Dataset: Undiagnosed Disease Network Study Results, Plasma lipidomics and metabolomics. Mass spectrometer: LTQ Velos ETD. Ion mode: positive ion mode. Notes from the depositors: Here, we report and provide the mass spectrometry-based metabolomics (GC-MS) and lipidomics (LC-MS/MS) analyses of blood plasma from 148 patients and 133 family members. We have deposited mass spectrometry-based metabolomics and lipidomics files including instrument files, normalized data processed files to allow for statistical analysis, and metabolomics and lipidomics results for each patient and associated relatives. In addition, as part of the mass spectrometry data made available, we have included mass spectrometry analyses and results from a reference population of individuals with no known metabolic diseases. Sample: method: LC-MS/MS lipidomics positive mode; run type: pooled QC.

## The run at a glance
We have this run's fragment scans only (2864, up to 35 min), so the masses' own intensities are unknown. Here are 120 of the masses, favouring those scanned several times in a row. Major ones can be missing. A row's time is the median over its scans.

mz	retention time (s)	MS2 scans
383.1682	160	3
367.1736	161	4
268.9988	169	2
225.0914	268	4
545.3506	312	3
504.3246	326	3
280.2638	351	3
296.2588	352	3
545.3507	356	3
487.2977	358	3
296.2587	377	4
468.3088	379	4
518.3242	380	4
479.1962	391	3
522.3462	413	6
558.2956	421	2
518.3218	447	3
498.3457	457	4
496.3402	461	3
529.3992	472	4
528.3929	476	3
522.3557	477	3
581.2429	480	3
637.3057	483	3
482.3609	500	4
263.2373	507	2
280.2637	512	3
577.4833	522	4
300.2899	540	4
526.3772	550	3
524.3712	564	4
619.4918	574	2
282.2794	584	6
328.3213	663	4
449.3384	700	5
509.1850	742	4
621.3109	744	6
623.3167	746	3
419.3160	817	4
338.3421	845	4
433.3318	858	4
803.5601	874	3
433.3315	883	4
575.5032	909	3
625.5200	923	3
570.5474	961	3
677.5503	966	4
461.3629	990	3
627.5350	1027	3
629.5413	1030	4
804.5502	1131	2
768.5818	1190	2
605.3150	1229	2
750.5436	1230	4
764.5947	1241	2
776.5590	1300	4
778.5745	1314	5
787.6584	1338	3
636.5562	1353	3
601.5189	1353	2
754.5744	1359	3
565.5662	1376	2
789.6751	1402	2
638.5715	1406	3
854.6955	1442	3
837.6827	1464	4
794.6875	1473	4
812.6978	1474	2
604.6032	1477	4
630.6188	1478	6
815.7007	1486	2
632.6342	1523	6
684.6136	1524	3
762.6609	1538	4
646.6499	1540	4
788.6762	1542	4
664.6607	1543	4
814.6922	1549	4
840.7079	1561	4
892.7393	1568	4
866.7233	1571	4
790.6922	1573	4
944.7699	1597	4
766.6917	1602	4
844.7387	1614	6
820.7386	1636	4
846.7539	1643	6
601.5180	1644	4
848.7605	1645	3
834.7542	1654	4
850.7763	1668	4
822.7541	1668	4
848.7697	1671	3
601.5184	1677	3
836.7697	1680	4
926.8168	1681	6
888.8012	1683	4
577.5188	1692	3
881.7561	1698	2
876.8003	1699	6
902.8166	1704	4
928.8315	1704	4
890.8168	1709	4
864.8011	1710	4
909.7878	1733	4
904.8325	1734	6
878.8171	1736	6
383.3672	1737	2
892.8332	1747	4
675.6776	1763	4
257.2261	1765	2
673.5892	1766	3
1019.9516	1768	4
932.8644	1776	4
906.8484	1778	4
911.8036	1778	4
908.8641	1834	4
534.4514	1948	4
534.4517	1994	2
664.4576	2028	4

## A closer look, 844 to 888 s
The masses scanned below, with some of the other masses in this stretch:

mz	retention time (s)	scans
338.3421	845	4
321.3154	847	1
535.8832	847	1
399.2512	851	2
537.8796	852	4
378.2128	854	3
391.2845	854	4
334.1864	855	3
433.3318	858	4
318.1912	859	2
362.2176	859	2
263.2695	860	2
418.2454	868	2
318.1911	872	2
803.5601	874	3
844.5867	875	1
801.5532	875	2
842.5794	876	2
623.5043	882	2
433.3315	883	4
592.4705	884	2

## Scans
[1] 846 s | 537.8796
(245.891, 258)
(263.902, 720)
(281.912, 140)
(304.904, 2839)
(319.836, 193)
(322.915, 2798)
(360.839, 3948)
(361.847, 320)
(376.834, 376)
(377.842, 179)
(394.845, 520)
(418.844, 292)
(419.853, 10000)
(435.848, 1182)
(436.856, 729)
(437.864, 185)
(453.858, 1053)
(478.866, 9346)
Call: Reads as inorganic or metal-containing ion. Confidence 0.80.

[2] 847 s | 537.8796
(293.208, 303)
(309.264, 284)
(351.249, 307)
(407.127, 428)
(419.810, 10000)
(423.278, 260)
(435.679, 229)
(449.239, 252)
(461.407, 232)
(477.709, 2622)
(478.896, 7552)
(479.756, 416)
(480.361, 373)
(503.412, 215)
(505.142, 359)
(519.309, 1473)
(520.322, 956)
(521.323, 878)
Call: Reads as inorganic or metal-containing ion. This scan alone may not settle the call. Confidence 0.78.

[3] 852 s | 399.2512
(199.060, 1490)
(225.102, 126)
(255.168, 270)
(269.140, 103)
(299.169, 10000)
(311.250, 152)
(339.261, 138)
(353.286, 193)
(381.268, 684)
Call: Ion formula probably C18H40O7P+. Much of the strong signal is not assigned to this ion.

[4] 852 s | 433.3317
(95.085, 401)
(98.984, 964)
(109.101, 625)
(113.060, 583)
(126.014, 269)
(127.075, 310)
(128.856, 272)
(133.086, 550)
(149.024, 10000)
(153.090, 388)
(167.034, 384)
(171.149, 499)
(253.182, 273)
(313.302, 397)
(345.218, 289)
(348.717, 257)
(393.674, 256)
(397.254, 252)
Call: Ion formula probably C27H45O4+. Confidence 0.87.

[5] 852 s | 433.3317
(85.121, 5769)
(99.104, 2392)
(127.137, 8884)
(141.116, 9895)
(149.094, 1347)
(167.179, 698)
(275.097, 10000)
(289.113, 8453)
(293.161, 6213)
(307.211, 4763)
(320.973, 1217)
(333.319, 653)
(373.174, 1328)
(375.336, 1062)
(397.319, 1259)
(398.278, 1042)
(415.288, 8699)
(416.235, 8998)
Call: Ion formula probably C27H45O4+. This scan alone may not settle the call. Much of the strong signal is not assigned to this ion.

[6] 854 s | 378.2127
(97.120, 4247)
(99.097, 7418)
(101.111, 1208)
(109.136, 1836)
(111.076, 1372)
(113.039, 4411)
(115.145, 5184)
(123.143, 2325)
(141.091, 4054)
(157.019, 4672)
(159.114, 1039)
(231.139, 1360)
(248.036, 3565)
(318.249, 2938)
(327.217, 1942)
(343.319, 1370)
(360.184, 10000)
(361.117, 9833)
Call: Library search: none. No formula scored well. By mass alone: 141.091 C8H13O2+, 113.039 C9H5+.

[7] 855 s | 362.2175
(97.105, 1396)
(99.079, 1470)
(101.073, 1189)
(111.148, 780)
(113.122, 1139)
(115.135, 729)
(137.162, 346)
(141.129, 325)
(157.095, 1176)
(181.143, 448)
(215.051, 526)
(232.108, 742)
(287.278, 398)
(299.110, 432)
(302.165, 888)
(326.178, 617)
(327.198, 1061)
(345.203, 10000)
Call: Ion formula C17H32NO7+; adduct and structure open. This scan alone may not settle the call.

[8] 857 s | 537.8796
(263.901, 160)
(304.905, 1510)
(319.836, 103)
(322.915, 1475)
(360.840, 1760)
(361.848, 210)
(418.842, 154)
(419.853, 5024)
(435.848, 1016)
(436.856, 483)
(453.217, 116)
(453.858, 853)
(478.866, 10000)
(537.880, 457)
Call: Reads as inorganic or metal-containing ion. Confidence 0.80.

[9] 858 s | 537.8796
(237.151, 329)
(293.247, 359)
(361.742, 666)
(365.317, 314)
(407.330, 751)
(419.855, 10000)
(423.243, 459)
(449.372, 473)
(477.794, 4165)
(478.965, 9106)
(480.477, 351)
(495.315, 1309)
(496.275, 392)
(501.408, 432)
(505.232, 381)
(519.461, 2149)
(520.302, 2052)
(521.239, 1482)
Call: Reads as inorganic or metal-containing ion. This scan alone may not settle the call. Confidence 0.78.

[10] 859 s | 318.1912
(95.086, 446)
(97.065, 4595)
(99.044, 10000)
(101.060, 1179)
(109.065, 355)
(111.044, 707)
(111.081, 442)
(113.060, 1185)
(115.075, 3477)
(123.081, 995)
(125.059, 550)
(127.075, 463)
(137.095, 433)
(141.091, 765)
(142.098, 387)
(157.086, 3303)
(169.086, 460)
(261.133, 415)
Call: C15H28NO6+; most likely C15H24O6 as [M+NH4]+. No structure assigned. Confidence 0.87.
Chance of each structure for C15H24O6 [M+NH4]+: 0.11 CC=COC1C(C2COC(C)(C)O2)OC2OC(C)(C)OC21 | 0.89 something else

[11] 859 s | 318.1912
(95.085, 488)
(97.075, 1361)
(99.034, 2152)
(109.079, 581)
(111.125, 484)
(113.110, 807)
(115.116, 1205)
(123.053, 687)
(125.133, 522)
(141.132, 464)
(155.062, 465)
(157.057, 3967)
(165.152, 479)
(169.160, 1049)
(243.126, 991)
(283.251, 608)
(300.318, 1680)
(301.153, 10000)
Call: Ion formula C15H28NO6+; adduct and structure open. This scan alone may not settle the call.

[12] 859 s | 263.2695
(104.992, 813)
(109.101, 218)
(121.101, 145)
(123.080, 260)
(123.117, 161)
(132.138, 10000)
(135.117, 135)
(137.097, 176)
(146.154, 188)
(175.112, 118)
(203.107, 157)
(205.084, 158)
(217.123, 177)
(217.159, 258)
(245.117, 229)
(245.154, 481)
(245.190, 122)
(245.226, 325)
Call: Ion formula probably C14H35N2O2+. Confidence 0.74.

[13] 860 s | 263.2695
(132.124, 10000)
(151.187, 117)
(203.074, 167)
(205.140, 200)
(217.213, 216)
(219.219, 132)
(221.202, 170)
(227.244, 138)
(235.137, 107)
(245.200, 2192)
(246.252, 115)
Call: Ion formula probably C14H35N2O2+. This scan alone may not settle the call. Much of the strong signal is not assigned to this ion.

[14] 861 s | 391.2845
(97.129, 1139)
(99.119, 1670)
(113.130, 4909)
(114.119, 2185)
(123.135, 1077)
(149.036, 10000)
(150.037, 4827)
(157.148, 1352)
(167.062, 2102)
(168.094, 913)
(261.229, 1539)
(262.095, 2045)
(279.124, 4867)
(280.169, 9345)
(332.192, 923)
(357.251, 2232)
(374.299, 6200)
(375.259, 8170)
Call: Ion formula C24H39O4+; adduct and structure open. This scan alone may not settle the call. Much of the strong signal is not assigned to this ion.

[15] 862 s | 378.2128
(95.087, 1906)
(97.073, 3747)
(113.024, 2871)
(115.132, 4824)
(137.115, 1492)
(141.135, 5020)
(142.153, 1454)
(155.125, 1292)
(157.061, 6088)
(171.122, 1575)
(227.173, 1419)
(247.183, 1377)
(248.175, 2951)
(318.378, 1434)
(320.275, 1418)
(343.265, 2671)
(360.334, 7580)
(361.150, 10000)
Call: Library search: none. No formula scored well. By mass alone: 157.061 C6H9N2O3+, 113.024 C5H5O3+.

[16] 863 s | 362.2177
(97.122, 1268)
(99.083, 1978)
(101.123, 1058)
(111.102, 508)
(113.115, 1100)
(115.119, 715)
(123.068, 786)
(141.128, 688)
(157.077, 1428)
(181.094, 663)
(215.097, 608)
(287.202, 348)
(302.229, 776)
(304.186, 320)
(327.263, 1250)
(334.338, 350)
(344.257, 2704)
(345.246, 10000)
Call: Ion formula C17H32NO7+; adduct and structure open. This scan alone may not settle the call.

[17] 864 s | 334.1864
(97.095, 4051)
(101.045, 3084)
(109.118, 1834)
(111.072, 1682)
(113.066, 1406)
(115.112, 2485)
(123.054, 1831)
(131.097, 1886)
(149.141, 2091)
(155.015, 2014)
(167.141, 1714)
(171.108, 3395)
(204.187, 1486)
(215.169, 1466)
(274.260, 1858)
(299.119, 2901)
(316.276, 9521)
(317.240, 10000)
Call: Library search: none. No formula scored well. By mass alone: 115.112 C7H15O+.

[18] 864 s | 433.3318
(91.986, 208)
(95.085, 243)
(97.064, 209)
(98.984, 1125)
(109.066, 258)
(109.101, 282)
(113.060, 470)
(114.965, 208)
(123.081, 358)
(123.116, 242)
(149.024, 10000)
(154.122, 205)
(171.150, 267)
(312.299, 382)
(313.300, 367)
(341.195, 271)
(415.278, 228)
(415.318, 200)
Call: C27H45O4+; most likely C27H44O4 as [M+H]+. No structure assigned. Confidence 0.74. Class: Benzene and substituted derivatives. This scan alone may not settle the call.

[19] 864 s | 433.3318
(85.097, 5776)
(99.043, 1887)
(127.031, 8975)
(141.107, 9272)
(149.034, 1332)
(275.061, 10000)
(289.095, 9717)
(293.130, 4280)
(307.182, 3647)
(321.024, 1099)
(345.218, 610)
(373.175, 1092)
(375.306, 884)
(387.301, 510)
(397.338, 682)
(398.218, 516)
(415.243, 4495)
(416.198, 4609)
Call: Ion formula probably C27H45O4+. This scan alone may not settle the call. Much of the strong signal is not assigned to this ion.

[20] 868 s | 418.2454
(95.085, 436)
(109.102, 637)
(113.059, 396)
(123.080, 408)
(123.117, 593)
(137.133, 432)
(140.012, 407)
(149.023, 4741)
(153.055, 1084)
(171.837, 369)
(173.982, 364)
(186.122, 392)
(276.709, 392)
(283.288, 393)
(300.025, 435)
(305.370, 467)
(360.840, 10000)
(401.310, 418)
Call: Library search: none. No formula scored well. By mass alone: 153.055 C8H9O3+, 123.117 C9H15+, 109.102 C8H13+.

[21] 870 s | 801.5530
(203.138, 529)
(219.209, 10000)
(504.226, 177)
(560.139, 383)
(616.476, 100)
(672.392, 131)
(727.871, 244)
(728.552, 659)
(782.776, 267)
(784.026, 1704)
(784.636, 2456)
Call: Ion formula probably C48H73N4O6+. This scan alone may not settle the call.

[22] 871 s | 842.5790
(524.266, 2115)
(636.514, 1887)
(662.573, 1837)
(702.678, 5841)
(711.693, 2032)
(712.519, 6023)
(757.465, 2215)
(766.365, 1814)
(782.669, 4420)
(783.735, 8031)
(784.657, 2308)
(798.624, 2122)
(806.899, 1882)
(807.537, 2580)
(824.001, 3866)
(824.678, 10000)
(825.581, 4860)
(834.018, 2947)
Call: Ion formula probably C50H76N5O6+. This ion alone may not settle the call.

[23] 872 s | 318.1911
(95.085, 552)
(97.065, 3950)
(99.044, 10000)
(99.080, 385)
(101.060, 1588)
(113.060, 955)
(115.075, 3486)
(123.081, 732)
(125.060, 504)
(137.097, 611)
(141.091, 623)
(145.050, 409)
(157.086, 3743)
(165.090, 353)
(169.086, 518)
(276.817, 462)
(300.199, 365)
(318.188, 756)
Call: C15H28NO6+; most likely C15H24O6 as [M+NH4]+. No structure assigned. Confidence 0.88.
Chance of each structure for C15H24O6 [M+NH4]+: 0.11 CC=COC1C(C2COC(C)(C)O2)OC2OC(C)(C)OC21 | 0.89 something else

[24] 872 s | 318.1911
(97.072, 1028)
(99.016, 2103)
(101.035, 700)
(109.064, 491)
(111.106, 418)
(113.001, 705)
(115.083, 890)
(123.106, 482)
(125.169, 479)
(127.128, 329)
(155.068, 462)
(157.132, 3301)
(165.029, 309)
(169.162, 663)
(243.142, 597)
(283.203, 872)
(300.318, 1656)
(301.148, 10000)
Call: Ion formula C15H28NO6+; adduct and structure open. This scan alone may not settle the call. Much of the strong signal is not assigned to this ion.

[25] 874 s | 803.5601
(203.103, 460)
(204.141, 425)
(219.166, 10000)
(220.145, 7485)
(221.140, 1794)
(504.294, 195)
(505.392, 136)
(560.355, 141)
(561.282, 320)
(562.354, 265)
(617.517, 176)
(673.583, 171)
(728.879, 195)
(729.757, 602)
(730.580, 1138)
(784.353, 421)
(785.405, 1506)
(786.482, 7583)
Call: Ion formula probably C48H73N4O6+. The selected precursor is its M+2 isotope peak.

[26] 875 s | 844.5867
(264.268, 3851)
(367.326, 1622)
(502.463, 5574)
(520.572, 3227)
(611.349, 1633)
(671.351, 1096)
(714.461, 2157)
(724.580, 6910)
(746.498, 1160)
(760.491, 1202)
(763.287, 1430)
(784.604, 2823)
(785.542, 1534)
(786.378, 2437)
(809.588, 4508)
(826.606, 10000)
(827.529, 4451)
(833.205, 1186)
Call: Ion formula probably C49H83NO8P+. This scan alone may not settle the call.

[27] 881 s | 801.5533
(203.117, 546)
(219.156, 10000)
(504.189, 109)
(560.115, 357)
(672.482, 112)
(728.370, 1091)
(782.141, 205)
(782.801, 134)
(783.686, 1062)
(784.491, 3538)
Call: Ion formula probably C48H73N4O6+. This scan alone may not settle the call.

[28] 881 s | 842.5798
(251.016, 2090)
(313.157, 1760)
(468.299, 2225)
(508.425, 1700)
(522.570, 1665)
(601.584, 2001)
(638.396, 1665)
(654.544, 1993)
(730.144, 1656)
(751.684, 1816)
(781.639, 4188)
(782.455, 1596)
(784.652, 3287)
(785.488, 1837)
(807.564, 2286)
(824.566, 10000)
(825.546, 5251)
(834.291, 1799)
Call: Ion formula probably C50H76N5O6+. This ion alone may not settle the call.

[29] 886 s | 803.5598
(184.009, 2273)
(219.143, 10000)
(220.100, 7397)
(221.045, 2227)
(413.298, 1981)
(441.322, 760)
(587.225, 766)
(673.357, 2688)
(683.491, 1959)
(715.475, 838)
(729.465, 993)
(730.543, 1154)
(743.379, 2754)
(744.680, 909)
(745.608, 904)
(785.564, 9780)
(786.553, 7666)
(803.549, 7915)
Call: Ion formula probably C48H73N4O6+. The selected precursor is its M+2 isotope peak.

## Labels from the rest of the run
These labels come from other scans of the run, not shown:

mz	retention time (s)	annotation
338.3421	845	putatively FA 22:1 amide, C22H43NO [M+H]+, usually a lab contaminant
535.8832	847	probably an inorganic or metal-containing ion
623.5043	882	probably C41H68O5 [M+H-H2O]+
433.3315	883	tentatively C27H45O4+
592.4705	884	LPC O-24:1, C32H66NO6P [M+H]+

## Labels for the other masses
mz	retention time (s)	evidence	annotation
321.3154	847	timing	probably [M+H-NH3]+ of the molecule that gives 338.3421 (putatively FA 22:1 amide), usually a lab contaminant
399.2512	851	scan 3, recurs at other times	tentatively C18H40O7P+ (the spectrum may be mixed) (perhaps background, or a peak's tail)
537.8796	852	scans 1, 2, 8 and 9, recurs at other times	probably an inorganic or metal-containing ion (perhaps background, or a peak's tail)
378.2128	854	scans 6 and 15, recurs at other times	unknown (perhaps background, or a peak's tail)
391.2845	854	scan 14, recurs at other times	probably C24H39O4+ (the spectrum may be mixed) (perhaps background, or a peak's tail)
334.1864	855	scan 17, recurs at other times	unknown (perhaps background, or a peak's tail)
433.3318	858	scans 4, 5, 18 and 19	probably C27H44O4 [M+H]+
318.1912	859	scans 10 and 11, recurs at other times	probably C15H24O6 [M+NH4]+ (perhaps background, or a peak's tail)
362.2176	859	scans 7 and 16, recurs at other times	probably C17H32NO7+ (perhaps background, or a peak's tail)
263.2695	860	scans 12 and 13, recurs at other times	tentatively C14H35N2O2+ (perhaps background, or a peak's tail)
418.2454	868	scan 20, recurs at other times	unknown (perhaps background, or a peak's tail)
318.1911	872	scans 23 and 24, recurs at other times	probably C15H24O6 [M+NH4]+ (perhaps background, or a peak's tail)
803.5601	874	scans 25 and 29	perhaps an isotope peak of C48H73N4O6+
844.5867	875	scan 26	tentatively C49H83NO8P+
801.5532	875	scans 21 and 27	tentatively C48H73N4O6+
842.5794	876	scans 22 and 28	tentatively C50H76N5O6+

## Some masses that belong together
- At 845 s, 2 masses probably come from one molecule, putatively FA 22:1 amide (C22H43NO), usually a lab contaminant: 338.3421 [M+H]+ and 321.3154 [M+H-NH3]+.